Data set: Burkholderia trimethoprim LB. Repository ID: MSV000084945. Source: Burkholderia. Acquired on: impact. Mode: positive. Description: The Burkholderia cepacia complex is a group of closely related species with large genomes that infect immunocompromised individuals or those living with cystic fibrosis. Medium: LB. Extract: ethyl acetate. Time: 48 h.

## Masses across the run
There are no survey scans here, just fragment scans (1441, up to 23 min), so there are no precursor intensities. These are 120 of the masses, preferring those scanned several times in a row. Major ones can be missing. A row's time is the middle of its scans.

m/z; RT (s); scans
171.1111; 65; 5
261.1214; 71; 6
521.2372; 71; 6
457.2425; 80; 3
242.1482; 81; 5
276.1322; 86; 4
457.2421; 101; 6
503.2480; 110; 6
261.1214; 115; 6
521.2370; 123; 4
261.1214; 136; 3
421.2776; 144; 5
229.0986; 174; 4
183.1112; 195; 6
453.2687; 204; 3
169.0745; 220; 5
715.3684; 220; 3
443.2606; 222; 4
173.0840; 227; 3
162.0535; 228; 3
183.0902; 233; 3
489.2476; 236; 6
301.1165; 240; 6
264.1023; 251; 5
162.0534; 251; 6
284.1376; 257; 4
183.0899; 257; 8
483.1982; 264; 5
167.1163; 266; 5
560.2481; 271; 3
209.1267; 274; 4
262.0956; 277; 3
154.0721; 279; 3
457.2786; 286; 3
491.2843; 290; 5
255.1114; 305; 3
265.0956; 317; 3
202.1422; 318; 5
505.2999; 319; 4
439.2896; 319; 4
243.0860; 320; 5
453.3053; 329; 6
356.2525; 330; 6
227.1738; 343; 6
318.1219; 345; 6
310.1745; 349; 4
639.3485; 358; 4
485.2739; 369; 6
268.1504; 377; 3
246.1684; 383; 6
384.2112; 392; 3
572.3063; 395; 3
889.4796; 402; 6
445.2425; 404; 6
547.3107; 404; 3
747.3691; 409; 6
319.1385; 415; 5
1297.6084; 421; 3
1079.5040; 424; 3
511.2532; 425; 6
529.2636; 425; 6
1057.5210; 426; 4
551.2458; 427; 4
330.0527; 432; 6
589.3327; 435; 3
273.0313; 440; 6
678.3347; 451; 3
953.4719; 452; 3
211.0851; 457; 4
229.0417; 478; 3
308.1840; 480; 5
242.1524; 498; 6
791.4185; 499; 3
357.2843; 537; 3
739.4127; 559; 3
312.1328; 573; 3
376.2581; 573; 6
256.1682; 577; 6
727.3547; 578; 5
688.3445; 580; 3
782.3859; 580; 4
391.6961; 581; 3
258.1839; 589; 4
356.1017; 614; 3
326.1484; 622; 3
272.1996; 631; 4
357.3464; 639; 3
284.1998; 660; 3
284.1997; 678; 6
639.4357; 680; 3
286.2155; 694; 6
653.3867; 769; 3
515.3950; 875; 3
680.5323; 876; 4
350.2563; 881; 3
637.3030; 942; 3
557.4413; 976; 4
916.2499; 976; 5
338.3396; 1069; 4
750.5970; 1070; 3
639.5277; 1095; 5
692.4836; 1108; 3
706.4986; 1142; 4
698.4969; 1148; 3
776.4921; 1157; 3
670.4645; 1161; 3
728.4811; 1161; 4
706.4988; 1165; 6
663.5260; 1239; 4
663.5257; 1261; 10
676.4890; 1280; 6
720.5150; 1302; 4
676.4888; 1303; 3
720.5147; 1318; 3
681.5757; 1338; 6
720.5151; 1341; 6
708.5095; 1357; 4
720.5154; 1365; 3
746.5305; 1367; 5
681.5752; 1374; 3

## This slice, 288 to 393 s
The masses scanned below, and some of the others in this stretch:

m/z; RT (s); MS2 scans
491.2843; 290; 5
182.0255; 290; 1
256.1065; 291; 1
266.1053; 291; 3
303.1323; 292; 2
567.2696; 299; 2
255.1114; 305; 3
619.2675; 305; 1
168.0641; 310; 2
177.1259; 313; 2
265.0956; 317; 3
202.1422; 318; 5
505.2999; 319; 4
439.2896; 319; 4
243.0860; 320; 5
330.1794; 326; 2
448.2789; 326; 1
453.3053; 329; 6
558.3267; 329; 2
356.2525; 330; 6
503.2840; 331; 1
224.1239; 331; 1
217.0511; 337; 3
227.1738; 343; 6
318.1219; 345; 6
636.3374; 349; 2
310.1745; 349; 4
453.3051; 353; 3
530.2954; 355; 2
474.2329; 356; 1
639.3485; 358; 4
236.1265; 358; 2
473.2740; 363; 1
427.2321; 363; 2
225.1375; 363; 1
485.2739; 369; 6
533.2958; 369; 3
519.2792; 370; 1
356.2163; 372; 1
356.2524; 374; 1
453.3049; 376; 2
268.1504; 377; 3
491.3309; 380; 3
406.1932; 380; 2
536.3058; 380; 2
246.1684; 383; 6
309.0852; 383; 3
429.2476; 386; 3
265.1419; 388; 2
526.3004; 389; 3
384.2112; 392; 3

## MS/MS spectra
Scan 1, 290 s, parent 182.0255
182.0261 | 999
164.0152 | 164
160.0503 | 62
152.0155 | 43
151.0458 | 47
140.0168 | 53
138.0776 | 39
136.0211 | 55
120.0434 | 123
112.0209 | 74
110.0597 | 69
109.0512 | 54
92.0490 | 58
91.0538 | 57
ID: Assigned ions: 164.0152 C8H6NOS+, 120.0434 C7H6NO+, 112.0209 C5H6NS+, 110.0597 C6H8NO+, 92.0490 C6H6N+, 91.0538 C7H7+. Ion formula C8H8NO2S+; adduct and structure open. Estimated probability 1.00.
Possible structures for C8H7NO2S [M+H]+ (probability):
  28% O=C1CSc2cc(O)ccc2N1
  8% 5-hydroxy-4H-1,4-benzothiazin-3-one, O=C1CSc2cccc(O)c2N1
  7% 8-hydroxy-4H-1,4-benzothiazin-3-one, O=C1CSc2c(O)cccc2N1
  57% not listed

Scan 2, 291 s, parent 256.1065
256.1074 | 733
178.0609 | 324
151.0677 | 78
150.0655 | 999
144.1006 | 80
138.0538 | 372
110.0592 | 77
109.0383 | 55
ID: Fragment formulas: 150.0655 C7H8N3O+, 138.0538 C7H8NO2+. Ion formula probably C14H14N3O2+. Estimated probability 0.70.

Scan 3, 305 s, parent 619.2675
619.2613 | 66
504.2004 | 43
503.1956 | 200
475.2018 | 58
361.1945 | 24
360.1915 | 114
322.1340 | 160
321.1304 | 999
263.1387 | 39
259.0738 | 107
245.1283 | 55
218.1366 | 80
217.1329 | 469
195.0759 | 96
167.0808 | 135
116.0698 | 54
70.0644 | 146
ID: Fragments with one fitting formula: 116.0698 C5H10NO2+, 70.0644 C4H8N+. No confident formula. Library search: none.

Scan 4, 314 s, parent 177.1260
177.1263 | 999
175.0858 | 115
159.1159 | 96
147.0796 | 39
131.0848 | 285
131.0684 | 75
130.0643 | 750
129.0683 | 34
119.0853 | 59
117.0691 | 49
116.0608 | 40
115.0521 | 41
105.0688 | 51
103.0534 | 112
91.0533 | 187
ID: Losses from the precursor: H2O to 159.1159, C2H6O to 131.0848. Fragments: 159.1159 C12H15+, 131.0848 C10H11+, 103.0534 C8H7+, 91.0533 C7H7+. Likely formula C12H16O ([M+H]+, ion C12H17O+).

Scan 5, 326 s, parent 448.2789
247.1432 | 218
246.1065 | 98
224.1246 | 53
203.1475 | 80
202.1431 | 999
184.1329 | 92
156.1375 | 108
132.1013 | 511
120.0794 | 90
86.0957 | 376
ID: Ion formula probably C24H38N3O5+. Estimated probability 0.73.

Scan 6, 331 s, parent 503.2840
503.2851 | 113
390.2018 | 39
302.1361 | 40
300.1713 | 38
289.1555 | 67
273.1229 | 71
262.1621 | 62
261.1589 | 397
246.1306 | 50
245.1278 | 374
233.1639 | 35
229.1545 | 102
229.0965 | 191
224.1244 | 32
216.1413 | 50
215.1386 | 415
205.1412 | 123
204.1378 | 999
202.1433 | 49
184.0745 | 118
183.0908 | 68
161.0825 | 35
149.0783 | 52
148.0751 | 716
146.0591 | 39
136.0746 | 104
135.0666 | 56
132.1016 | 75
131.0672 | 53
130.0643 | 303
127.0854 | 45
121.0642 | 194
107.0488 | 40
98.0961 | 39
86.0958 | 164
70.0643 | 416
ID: Ion formula probably C26H39N4O6+. This ion alone may not settle the call. Estimated probability 0.58.

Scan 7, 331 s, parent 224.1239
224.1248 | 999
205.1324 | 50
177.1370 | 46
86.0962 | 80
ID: Ion formula C10H19NNaO3+; adduct and structure open. This ion alone may not settle the call.

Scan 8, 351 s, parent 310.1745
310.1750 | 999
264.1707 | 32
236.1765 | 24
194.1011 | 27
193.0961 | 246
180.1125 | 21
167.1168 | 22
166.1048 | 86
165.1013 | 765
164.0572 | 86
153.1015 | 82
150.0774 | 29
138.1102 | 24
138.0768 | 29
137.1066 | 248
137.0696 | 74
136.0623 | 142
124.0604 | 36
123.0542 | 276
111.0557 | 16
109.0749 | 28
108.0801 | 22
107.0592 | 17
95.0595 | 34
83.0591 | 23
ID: Fragment formulas: 165.1013 C9H13N2O+, 137.1066 C8H13N2+, 123.0542 C6H7N2O+. Likely formula C15H23N3O4 ([M+H]+, ion C15H24N3O4+). Estimated probability 0.85. Likely class: Carboxylic acids and derivatives.

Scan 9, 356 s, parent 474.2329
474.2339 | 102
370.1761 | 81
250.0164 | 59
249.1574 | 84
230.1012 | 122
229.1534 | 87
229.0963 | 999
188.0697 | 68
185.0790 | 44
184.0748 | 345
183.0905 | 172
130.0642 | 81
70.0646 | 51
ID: Fragments with one fitting formula: 130.0642 C9H8N+, 70.0646 C4H8N+. No confident formula. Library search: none.

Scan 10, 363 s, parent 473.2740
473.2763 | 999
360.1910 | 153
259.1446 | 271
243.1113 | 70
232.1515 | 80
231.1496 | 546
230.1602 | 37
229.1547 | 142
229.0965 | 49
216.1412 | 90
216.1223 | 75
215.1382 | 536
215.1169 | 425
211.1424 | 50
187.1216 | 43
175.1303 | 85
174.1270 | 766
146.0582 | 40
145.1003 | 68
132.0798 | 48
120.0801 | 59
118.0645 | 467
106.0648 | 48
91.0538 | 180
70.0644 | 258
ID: Fragment formulas: 259.1446 C20H19+, 215.1382 C10H19N2O3+, 215.1169 C13H15N2O+, 174.1270 C12H16N+, 118.0645 C8H8N+, 70.0644 C4H8N+. Ion formula probably C25H37N4O5+. Estimated probability 0.71.

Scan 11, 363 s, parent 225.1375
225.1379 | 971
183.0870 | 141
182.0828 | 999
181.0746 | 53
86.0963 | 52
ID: Peaks explained: 181.0746 C12H9N2+, 86.0963 C5H12N+. Tentatively 1-butyl-9H-pyrido[3,4-b]indole, CCCCc1nccc2c1[nH]c1ccccc12 or a related isomer (C15H16N2, [M+H]+). Estimated probability 0.50.

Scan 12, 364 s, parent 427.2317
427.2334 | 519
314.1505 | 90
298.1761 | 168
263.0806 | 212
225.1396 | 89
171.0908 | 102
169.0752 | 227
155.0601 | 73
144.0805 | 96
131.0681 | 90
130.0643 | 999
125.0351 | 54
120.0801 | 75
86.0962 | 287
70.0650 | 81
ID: Assigned ions: 130.0643 C9H8N+, 86.0962 C5H12N+. Ion formula probably C23H31N4O4+. Estimated probability 0.51.

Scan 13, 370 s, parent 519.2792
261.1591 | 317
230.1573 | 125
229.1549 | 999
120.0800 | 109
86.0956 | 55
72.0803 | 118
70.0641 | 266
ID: Fragments with one fitting formula: 120.0800 C8H10N+, 86.0956 C5H12N+, 72.0803 C4H10N+, 70.0641 C4H8N+. No confident formula. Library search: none.

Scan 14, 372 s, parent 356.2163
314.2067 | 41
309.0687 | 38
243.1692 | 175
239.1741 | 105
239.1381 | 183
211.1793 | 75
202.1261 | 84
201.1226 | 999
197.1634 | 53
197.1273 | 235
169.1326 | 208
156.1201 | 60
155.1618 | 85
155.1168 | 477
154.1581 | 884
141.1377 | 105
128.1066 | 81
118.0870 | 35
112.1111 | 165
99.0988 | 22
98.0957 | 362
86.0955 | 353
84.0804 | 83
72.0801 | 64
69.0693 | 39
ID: Fragments with one fitting formula: 154.1581 C10H20N+, 141.1377 C8H17N2+, 112.1111 C7H14N+, 98.0957 C6H12N+, 86.0955 C5H12N+. Formula candidates: C17H30N3O5+, score 0.34. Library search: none.

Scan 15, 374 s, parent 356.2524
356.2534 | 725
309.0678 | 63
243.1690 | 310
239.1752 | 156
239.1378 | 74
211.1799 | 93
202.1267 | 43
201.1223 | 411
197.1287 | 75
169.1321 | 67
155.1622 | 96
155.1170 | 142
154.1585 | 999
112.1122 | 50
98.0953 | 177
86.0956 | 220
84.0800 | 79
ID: Formula candidates: C18H34N3O4+, score 0.70. If right, neutral C18H33N3O4, [M+H]+. Assuming C18H34N3O4+: fragments: 243.1690 C12H23N2O3+, 201.1223 C9H17N2O3+, 154.1585 C10H20N+, 86.0956 C5H12N+. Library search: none.

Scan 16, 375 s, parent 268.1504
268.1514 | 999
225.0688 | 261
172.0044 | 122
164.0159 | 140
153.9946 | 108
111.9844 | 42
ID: Ion formula C12H23NNaO4+; adduct and structure open. This ion alone may not settle the call.

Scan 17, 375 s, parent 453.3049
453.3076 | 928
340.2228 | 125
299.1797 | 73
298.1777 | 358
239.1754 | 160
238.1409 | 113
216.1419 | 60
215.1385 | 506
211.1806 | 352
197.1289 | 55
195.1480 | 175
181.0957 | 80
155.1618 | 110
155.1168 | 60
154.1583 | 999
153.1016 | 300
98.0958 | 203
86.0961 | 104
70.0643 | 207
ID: Peaks explained: 215.1385 C10H19N2O3+, 154.1583 C10H20N+. Likely formula C23H40N4O5 ([M+H]+, ion C23H41N4O5+). Estimated probability 0.90.

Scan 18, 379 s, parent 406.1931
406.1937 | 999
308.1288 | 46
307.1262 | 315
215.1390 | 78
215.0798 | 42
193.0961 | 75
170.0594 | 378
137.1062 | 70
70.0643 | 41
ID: Ion formula probably C18H29N3NaO6+. This scan alone may not settle the call. Estimated probability 0.63.

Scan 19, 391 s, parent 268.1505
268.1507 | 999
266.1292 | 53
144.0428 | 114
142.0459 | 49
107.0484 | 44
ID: Ion formula probably C12H23NNaO4+.

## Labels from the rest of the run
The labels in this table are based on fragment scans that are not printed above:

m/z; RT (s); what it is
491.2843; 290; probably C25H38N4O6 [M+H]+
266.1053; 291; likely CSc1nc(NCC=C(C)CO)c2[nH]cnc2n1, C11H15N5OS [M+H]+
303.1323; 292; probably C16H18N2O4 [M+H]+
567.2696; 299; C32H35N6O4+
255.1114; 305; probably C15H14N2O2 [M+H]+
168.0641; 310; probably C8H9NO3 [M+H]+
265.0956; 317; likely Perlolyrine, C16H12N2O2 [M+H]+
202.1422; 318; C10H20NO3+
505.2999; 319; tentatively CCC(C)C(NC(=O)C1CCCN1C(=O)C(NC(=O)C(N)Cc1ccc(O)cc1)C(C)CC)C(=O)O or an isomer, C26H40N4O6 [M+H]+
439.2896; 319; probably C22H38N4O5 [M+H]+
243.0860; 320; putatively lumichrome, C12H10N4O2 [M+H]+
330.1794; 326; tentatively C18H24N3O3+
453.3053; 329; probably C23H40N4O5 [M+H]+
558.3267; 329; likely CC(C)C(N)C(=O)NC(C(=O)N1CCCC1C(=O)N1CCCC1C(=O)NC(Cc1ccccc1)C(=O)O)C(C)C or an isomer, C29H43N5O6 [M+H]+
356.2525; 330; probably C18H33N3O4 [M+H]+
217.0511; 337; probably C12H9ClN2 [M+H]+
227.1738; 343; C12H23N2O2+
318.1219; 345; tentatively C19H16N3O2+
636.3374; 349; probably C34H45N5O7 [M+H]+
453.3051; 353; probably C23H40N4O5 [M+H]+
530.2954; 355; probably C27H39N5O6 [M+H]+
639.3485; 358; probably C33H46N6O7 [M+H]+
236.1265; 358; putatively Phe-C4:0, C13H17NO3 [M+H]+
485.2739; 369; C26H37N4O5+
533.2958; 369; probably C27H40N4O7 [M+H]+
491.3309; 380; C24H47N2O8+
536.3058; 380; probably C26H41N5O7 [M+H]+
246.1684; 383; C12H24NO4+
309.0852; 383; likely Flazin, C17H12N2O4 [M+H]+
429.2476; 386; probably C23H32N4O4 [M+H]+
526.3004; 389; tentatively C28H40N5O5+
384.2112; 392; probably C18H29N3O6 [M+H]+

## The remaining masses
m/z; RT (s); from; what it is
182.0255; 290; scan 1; C8H8NO2S+
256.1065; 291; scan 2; tentatively C14H14N3O2+
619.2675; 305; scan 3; no label
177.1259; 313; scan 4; probably C12H16O [M+H]+
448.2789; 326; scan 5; tentatively C24H38N3O5+
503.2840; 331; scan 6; tentatively C26H39N4O6+
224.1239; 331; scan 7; probably C10H19NNaO3+
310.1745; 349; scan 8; probably C15H23N3O4 [M+H]+
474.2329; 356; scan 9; no label
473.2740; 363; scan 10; tentatively C25H37N4O5+
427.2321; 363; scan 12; tentatively C23H31N4O4+
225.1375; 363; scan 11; tentatively 1-butyl-9H-pyrido[3,4-b]indole or an isomer, C15H16N2 [M+H]+
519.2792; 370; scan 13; no label
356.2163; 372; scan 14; no label
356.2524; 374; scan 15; no label
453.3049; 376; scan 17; probably C23H40N4O5 [M+H]+
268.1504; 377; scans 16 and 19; probably C12H23NNaO4+
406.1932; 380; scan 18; tentatively C18H29N3NaO6+
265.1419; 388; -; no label